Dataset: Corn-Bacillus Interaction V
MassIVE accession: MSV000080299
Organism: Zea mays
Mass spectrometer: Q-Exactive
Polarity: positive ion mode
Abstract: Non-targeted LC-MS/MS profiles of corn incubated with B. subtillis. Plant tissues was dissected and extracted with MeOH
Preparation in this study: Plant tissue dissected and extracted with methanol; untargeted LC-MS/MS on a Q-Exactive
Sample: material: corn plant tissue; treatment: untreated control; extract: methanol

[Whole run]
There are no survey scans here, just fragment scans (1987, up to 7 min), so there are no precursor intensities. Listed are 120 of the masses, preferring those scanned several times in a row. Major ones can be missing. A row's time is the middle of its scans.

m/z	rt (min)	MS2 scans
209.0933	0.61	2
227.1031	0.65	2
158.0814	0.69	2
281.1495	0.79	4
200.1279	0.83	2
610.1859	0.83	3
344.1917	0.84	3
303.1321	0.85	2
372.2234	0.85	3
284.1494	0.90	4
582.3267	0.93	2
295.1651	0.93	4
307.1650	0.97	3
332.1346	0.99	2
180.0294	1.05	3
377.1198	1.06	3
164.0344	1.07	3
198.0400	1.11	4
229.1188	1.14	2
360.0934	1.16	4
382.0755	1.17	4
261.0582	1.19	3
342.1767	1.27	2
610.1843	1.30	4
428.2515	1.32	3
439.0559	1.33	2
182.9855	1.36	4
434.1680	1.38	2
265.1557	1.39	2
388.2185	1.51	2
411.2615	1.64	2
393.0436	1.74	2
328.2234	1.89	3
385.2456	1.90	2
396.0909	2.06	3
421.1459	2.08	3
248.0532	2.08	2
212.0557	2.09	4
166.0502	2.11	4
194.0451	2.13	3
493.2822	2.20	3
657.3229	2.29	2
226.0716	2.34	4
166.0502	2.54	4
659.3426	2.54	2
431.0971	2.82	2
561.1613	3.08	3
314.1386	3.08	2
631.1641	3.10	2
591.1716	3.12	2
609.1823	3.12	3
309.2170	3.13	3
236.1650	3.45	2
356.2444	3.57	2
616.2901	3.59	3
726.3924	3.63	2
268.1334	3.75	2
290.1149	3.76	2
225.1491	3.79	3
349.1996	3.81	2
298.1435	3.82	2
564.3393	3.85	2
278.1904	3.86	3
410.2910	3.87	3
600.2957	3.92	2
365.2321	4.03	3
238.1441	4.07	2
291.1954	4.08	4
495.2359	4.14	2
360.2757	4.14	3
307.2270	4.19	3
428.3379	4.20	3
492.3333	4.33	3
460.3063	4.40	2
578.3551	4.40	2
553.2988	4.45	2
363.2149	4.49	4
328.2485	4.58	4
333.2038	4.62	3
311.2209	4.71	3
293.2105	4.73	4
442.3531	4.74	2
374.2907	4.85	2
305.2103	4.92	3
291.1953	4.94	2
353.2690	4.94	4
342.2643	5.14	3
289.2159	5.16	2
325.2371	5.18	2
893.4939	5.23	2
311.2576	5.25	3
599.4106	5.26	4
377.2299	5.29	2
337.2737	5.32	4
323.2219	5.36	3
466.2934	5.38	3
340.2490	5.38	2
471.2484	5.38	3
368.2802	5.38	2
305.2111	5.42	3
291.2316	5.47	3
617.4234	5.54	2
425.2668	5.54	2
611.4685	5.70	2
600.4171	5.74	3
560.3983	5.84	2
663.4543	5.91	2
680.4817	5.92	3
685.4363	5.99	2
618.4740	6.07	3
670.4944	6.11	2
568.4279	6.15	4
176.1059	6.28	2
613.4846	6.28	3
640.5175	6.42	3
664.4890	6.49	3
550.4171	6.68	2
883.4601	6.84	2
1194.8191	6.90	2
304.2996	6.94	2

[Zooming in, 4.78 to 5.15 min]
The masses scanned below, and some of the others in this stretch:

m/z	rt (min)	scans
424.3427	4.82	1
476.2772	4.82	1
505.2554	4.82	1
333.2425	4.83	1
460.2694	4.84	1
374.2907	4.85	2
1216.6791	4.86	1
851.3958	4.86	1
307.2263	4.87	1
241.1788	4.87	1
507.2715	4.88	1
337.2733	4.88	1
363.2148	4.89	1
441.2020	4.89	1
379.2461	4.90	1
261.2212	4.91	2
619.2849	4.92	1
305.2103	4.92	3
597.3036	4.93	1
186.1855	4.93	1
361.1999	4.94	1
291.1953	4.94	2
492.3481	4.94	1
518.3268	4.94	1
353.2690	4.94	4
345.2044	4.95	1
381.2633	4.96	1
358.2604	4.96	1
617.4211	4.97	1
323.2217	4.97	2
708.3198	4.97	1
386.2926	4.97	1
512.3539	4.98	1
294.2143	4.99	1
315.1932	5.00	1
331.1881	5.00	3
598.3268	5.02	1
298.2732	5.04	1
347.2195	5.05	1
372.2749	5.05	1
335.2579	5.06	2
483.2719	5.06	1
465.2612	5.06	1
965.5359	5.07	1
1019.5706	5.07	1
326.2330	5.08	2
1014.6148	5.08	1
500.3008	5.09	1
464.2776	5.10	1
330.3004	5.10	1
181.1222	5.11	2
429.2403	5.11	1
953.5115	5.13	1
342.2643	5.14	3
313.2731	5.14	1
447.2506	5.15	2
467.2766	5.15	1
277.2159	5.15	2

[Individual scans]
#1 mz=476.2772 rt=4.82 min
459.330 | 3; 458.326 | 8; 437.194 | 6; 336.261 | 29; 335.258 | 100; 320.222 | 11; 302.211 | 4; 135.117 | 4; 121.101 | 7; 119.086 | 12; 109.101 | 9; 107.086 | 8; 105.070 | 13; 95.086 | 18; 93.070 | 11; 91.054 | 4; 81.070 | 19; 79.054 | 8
[M+H]+ of LPE 18:3, C23H42NO7P (rule-based lipid annotation).
Peak assignments: m/z 335.258 C21H35O3+; m/z 320.222 C19H30NO3+; m/z 135.117 C10H15+; m/z 119.086 C9H11+; m/z 109.101 C8H13+; m/z 107.086 C8H11+; m/z 105.070 C8H9+; m/z 95.086 C7H11+; m/z 93.070 C7H9+; m/z 91.054 C7H7+; m/z 81.070 C6H9+; m/z 79.054 C6H7+

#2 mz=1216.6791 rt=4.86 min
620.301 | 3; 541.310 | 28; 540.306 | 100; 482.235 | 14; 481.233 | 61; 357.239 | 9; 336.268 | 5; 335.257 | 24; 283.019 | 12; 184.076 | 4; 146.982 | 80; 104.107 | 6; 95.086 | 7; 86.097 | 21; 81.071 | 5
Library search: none. No confident formula. By mass alone: 104.107 C5H14NO+, 95.086 C7H11+, 86.097 C5H12N+, 81.071 C6H9+.

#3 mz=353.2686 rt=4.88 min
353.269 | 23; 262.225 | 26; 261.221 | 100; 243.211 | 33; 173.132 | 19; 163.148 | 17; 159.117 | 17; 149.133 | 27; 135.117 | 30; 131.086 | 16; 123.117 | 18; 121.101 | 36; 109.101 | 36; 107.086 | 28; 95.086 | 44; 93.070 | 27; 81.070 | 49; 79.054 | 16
Composition C21H37O4+; not identified further. (p = 1.00).
Peak assignments: m/z 353.269 precursor; m/z 261.221 C18H29O+ loss of C3H8O3; m/z 243.211 C18H27+; m/z 173.132 C13H17+; m/z 163.148 C12H19+; m/z 159.117 C12H15+; m/z 149.133 C11H17+; m/z 135.117 C10H15+; m/z 131.086 C10H11+; m/z 123.117 C9H15+; m/z 109.101 C8H13+; m/z 107.086 C8H11+; m/z 95.086 C7H11+; m/z 93.070 C7H9+; m/z 81.070 C6H9+; m/z 79.054 C6H7+

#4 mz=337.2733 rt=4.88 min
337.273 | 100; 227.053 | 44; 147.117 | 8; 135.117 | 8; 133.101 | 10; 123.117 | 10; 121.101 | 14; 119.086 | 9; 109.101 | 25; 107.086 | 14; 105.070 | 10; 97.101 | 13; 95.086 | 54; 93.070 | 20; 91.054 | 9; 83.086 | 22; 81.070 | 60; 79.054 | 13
Tentative composition C21H37O3+. This scan alone may not settle the call. (p = 0.82).
Peak assignments: m/z 337.273 precursor; m/z 147.117 C11H15+; m/z 135.117 C10H15+; m/z 133.101 C10H13+; m/z 123.117 C9H15+; m/z 119.086 C9H11+; m/z 109.101 C8H13+; m/z 107.086 C8H11+; m/z 105.070 C8H9+; m/z 97.101 C7H13+; m/z 95.086 C7H11+; m/z 93.070 C7H9+; m/z 91.054 C7H7+; m/z 83.086 C6H11+; m/z 81.070 C6H9+; m/z 79.054 C6H7+

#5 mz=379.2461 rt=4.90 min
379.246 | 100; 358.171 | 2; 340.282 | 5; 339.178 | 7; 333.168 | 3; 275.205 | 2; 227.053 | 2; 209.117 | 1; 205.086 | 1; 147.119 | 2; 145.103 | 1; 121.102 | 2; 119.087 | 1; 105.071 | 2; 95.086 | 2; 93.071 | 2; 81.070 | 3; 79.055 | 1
Tentative composition C20H36NaO5+.

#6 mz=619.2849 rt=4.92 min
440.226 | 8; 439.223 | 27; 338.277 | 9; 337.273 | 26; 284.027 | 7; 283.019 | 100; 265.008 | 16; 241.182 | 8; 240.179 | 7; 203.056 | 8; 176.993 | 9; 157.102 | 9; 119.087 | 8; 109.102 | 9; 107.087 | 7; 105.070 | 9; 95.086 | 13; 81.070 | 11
Probably LPI 18:2, C27H49O12P, as [M+Na]+. (p = 0.88).
Peak assignments: m/z 439.223 C21H37NaO6P+; m/z 283.019 C6H13NaO9P+; m/z 265.008 C6H11NaO8P+; m/z 241.182 C14H25O3+; m/z 203.056 C8H11O6+; m/z 176.993 C3H7NaO5P+; m/z 157.102 C12H13+; m/z 109.102 C8H13+; m/z 105.070 C8H9+; m/z 95.086 C7H11+; m/z 81.070 C6H9+

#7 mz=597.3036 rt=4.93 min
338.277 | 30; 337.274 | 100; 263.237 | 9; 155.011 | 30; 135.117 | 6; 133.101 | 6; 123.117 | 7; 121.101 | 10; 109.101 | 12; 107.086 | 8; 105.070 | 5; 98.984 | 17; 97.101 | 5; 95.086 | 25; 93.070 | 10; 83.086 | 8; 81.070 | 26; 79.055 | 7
Elutes with scan 6, and together they fit one molecule, C27H49O12P, as [M+Na]+ there and [M+H]+ here. A weak lead: LPI 18:2, C27H49O12P, [M+H]+. (p = 0.64).
Peak assignments: m/z 337.274 C21H37O3+; m/z 263.237 C18H31O+; m/z 155.011 C3H8O5P+; m/z 135.117 C10H15+; m/z 133.101 C10H13+; m/z 123.117 C9H15+; m/z 109.101 C8H13+; m/z 107.086 C8H11+; m/z 105.070 C8H9+; m/z 98.984 H4O4P+; m/z 97.101 C7H13+; m/z 95.086 C7H11+; m/z 93.070 C7H9+; m/z 83.086 C6H11+; m/z 81.070 C6H9+; m/z 79.055 C6H7+

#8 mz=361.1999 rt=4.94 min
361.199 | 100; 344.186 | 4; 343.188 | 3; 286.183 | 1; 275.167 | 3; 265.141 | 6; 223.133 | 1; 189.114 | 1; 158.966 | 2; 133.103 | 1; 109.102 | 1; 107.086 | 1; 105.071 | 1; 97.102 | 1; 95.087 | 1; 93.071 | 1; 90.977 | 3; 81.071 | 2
Tentative composition C19H30NaO5+. Another ion of the same compound would help confirm this. (p = 0.80).
Peak assignments: m/z 361.199 precursor; m/z 343.188 C19H28NaO4+ loss of H2O; m/z 265.141 C13H22NaO4+ loss of C6H8O; m/z 223.133 C13H19O3+; m/z 107.086 C8H11+; m/z 105.071 C8H9+; m/z 97.102 C7H13+; m/z 95.087 C7H11+; m/z 93.071 C7H9+; m/z 81.071 C6H9+

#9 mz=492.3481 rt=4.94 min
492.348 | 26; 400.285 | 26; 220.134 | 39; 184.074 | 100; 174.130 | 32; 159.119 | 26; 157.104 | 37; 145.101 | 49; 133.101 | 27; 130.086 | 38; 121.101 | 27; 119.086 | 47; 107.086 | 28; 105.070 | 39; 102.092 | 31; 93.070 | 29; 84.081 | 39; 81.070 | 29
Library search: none. No confident formula. By mass alone: 145.101 C11H13+, 133.101 C10H13+, 119.086 C9H11+, 107.086 C8H11+, 105.070 C8H9+, 102.092 C5H12NO+, 93.070 C7H9+, 84.081 C5H10N+, 81.070 C6H9+. Commonly read as 84.081 (lysine or pipecolate immonium), though other structures fit.

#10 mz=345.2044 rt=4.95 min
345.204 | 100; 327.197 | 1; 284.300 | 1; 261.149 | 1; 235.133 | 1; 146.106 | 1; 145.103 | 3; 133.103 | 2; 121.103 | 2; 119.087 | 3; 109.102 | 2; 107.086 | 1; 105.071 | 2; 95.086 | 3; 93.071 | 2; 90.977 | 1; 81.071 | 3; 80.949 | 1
Ion C19H30NaO4+, likely [M+Na]+ of C19H30O4; structure open.

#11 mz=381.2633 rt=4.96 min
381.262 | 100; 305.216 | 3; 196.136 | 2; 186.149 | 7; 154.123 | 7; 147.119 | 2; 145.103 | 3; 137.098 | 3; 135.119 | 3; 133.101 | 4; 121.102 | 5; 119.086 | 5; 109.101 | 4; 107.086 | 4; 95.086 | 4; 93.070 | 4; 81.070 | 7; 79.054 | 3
Tentative composition C20H38NaO5+. Another ion of the same compound would help confirm this.

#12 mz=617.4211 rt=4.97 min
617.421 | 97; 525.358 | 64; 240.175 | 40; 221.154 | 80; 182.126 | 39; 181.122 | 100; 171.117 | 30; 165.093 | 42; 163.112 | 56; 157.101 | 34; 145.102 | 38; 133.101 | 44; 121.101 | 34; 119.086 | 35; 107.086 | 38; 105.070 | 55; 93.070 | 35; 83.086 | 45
Ion C40H57O5+, likely [M+H]+ of C40H56O5; structure open. (p = 0.79).
Peak assignments: m/z 617.421 precursor; m/z 525.358 C33H49O5+ loss of C7H8; m/z 221.154 C14H21O2+; m/z 181.122 C11H17O2+; m/z 171.117 C13H15+; m/z 163.112 C11H15O+; m/z 157.101 C12H13+; m/z 145.102 C11H13+; m/z 133.101 C10H13+; m/z 119.086 C9H11+; m/z 107.086 C8H11+; m/z 105.070 C8H9+; m/z 93.070 C7H9+; m/z 83.086 C6H11+

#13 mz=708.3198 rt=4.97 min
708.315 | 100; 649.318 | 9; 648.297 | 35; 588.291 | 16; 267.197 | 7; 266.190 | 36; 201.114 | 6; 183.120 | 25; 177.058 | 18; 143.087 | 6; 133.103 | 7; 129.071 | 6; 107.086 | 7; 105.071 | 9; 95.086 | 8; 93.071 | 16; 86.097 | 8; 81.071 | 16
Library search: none. No confident formula. Neutral losses: C2H4O2 to 648.297. By mass alone: 107.086 C8H11+, 95.086 C7H11+, 93.071 C7H9+, 86.097 C5H12N+, 81.071 C6H9+.

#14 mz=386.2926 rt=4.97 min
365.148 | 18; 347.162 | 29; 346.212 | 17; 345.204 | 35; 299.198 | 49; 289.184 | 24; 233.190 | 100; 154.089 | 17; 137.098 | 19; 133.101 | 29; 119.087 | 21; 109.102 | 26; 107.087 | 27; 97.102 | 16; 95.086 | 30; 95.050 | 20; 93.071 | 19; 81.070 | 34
Tentative composition C21H40NO5+. This scan alone may not settle the call.

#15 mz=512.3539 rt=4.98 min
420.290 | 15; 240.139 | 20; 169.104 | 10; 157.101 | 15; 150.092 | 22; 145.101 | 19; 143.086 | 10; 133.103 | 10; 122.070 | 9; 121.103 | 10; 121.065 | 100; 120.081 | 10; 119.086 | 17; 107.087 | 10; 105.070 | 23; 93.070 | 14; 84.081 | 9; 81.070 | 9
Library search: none. No confident formula. By mass alone: 157.101 C12H13+, 145.101 C11H13+, 143.086 C11H11+, 120.081 C8H10N+, 119.086 C9H11+, 105.070 C8H9+, 93.070 C7H9+, 84.081 C5H10N+, 81.070 C6H9+.

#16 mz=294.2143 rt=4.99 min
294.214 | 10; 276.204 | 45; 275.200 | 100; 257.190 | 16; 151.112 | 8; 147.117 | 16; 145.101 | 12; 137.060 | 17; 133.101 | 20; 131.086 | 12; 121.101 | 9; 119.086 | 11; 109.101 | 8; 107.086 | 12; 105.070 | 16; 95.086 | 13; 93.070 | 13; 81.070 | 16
Composition C18H29O3+; not identified further. The selected precursor is its M+1 isotope peak. (p = 0.91)

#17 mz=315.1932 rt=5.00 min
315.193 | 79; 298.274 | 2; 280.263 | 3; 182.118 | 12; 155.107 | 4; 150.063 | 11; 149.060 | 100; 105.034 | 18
Tentatively 2-nonoxyethyl benzoate, CCCCCCCCCOCCOC(=O)c1ccccc1 (C18H28O3, [M+Na]+). (p = 0.68).
Structure candidates for C18H28O3 [M+Na]+, most likely first: 68% 2-nonoxyethyl benzoate, CCCCCCCCCOCCOC(=O)c1ccccc1; 32% something else
Peak assignments: m/z 315.193 precursor; m/z 155.107 C9H15O2+; m/z 149.060 C9H9O2+; m/z 105.034 C7H5O+

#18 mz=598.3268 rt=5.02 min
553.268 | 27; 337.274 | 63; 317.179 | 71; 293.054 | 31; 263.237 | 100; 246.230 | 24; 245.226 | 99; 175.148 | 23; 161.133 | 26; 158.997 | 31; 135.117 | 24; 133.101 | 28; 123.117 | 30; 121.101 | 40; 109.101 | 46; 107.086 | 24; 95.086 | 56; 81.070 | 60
A weak lead: SQMG 18:2, C27H48O11S, [M+NH4]+. (p = 0.55).
Peak assignments: m/z 553.268 C25H45O11S+ loss of C2H7N; m/z 337.274 C21H37O3+; m/z 317.179 C16H29O4S+; m/z 293.054 C7H17O10S+; m/z 263.237 C18H31O+; m/z 245.226 C18H29+; m/z 175.148 C13H19+; m/z 161.133 C12H17+; m/z 158.997 C2H7O6S+; m/z 135.117 C10H15+; m/z 133.101 C10H13+; m/z 123.117 C9H15+; m/z 109.101 C8H13+; m/z 107.086 C8H11+; m/z 95.086 C7H11+; m/z 81.070 C6H9+

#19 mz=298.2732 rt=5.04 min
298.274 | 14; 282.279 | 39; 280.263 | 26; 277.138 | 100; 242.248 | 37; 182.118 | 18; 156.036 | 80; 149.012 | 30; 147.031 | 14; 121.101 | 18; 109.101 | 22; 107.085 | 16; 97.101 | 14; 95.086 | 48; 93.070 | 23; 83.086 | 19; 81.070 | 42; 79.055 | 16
Composition C18H36NO2+; not identified further. (p = 0.99).
Peak assignments: m/z 298.274 precursor; m/z 280.263 C18H34NO+ loss of H2O; m/z 242.248 C15H32NO+ loss of C3H4O; m/z 109.101 C8H13+; m/z 107.085 C8H11+; m/z 97.101 C7H13+; m/z 95.086 C7H11+; m/z 93.070 C7H9+; m/z 83.086 C6H11+; m/z 81.070 C6H9+; m/z 79.055 C6H7+

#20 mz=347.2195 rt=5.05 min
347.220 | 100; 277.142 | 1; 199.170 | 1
Tentative composition C19H32NaO4+. This scan alone may not settle the call. (p = 0.78).
Structure candidates for C19H32O4 [M+Na]+, most likely first: 10% Napapuin B, C=C1CCCC(C)(C)C1CCC1(C)CCC(C(C)C(=O)O)OO1; 90% something else
Peak assignments: m/z 347.220 precursor; m/z 277.142 C14H22NaO4+ loss of C5H10; m/z 199.170 C12H23O2+

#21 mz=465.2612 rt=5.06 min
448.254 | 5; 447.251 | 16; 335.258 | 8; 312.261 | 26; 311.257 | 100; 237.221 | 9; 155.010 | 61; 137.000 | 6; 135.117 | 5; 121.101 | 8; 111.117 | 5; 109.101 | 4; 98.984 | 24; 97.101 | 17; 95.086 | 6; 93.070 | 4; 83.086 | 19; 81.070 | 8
Tentative composition C22H42O8P+. (p = 0.81). Likely class: Glycerophospholipids.
Peak assignments: m/z 447.251 C22H40O7P+ loss of H2O; m/z 335.258 C21H35O3+; m/z 311.257 C19H35O3+; m/z 237.221 C16H29O+; m/z 155.010 C3H8O5P+; m/z 137.000 C3H6O4P+; m/z 135.117 C10H15+; m/z 111.117 C8H15+; m/z 98.984 H4O4P+; m/z 97.101 C7H13+; m/z 95.086 C7H11+; m/z 93.070 C7H9+; m/z 83.086 C6H11+; m/z 81.070 C6H9+

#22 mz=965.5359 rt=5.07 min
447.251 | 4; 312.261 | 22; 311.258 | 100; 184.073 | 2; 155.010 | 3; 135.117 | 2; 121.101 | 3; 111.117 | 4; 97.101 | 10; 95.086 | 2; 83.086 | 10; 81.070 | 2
Tentative composition C44H87O18P2+. (p = 0.69).
Peak assignments: m/z 311.258 C19H35O3+; m/z 111.117 C8H15+; m/z 97.101 C7H13+; m/z 83.086 C6H11+

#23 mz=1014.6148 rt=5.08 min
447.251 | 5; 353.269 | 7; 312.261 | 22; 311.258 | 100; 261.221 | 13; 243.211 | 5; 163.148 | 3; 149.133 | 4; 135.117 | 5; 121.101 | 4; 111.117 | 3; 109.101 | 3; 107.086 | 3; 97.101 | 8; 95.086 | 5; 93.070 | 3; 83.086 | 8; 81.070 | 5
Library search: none. No confident formula. By mass alone: 97.101 C7H13+, 83.086 C6H11+, 81.070 C6H9+.

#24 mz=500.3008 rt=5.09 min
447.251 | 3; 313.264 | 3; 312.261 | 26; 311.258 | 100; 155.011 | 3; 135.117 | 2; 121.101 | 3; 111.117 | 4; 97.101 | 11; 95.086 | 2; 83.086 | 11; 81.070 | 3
Ion C22H47NO9P+, likely [M+NH4]+ of C22H43O9P; structure open. (p = 0.89).
Peak assignments: m/z 311.258 C19H35O3+; m/z 111.117 C8H15+; m/z 97.101 C7H13+; m/z 83.086 C6H11+

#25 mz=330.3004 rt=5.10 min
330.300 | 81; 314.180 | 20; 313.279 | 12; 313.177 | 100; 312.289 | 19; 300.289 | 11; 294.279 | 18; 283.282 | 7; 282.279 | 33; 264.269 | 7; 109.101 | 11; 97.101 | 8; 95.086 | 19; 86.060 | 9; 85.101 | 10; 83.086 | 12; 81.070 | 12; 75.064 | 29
Composition C19H40NO3+; not identified further.

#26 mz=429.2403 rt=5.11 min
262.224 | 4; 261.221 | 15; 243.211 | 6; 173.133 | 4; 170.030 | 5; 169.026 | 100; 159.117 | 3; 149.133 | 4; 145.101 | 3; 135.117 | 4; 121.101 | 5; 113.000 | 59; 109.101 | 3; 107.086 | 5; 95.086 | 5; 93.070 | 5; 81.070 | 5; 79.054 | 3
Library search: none. Formula candidates: C22H38O6P+, score 0.73. The first would be C22H37O6P as [M+H]+. If C22H38O6P+: peaks explained: 261.221 C18H29O+, 243.211 C18H27+, 169.026 C4H10O5P+, 149.133 C11H17+, 135.117 C10H15+, 113.000 CH6O4P+, 107.086 C8H11+, 95.086 C7H11+, 93.070 C7H9+, 81.070 C6H9+.

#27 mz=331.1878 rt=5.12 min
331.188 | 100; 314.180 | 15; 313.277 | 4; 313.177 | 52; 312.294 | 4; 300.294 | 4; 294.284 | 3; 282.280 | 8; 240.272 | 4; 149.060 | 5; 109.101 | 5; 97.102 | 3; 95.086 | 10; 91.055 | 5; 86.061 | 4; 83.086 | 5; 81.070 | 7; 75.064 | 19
Tentative composition C18H28NaO4+. This scan alone may not settle the call. (p = 0.81).
Peak assignments: m/z 331.188 precursor; m/z 313.177 C18H26NaO3+ loss of H2O; m/z 149.060 C9H9O2+; m/z 109.101 C8H13+; m/z 97.102 C7H13+; m/z 95.086 C7H11+; m/z 91.055 C7H7+; m/z 83.086 C6H11+; m/z 81.070 C6H9+

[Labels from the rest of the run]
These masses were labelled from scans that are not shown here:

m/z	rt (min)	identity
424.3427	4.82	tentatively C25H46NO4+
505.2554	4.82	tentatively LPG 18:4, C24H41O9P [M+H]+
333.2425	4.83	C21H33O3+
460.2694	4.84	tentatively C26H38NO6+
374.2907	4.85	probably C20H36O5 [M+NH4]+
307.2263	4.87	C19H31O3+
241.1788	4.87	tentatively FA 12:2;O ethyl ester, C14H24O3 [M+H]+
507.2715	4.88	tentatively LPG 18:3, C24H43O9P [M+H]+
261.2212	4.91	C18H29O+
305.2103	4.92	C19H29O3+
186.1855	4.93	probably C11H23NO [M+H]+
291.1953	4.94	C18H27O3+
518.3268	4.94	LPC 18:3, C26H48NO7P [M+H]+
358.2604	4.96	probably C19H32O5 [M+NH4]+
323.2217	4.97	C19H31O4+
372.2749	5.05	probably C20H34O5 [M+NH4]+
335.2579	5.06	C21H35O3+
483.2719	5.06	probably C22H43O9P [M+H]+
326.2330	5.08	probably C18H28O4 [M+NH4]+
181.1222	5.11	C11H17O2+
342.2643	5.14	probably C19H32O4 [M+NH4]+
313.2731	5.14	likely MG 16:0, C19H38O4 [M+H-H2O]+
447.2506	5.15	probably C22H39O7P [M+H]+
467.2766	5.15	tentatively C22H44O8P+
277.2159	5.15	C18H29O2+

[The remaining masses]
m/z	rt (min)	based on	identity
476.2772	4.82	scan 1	LPE 18:3, C23H42NO7P [M+H]+
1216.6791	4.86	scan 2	not assigned
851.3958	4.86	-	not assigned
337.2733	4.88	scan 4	tentatively C21H37O3+
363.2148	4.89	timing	probably [M+Na]+ of the molecule that gives 358.2604 (C19H32O5)
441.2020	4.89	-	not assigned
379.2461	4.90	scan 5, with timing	probably [M+Na]+ of the molecule that gives 374.2907 (C20H36O5)
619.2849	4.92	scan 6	likely LPI 18:2, C27H49O12P [M+Na]+
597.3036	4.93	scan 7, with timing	probably [M+H]+ of the molecule that gives 619.2849 (likely LPI 18:2)
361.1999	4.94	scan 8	tentatively C19H30NaO5+
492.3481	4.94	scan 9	not assigned
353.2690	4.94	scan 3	C21H37O4+
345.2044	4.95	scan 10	probably C19H30O4 [M+Na]+
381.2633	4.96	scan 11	tentatively C20H38NaO5+
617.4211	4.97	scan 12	probably C40H56O5 [M+H]+
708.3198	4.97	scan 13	not assigned
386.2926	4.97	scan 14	tentatively C21H40NO5+
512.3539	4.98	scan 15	not assigned
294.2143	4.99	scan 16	perhaps an isotope peak of C18H29O3+
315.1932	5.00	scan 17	tentatively 2-nonoxyethyl benzoate, C18H28O3 [M+Na]+, usually a lab contaminant
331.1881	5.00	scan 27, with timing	probably [M+Na]+ of the molecule that gives 326.2330 (C18H28O4)
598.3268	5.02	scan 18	tentatively SQMG 18:2, C27H48O11S [M+NH4]+
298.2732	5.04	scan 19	C18H36NO2+
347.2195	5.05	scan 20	tentatively C19H32NaO4+
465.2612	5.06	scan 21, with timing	probably [M+H-H2O]+ of the molecule that gives 483.2719 (C22H43O9P)
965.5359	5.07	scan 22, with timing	probably [2M+H]+ of the molecule that gives 483.2719 (C22H43O9P)
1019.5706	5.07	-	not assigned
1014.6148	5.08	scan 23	not assigned
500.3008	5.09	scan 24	probably C22H43O9P [M+NH4]+
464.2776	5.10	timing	probably [M+NH4]+ of the molecule that gives 447.2506 (C22H39O7P)
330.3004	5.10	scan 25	probably C19H40NO3+
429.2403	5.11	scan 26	not assigned
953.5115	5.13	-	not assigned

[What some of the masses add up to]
- At 4.85 min, 2 masses probably come from one molecule, C20H36O5: 374.2907 [M+NH4]+ and 379.2461 [M+Na]+.
- At 4.92 min, 2 masses probably come from one molecule, likely LPI 18:2 (C27H49O12P): 619.2849 [M+Na]+ and 597.3036 [M+H]+.
- At 4.96 min, 2 masses probably come from one molecule, C19H32O5: 358.2604 [M+NH4]+ and 363.2148 [M+Na]+.
- At 5.06 min, 3 masses probably come from one molecule, C22H43O9P: 483.2719 [M+H]+, 465.2612 [M+H-H2O]+ and 965.5359 [2M+H]+.
- At 5.08 min, 2 masses probably come from one molecule, C18H28O4: 326.2330 [M+NH4]+ and 331.1881 [M+Na]+.
- At 5.15 min, 2 masses probably come from one molecule, C22H39O7P: 447.2506 [M+H]+ and 464.2776 [M+NH4]+.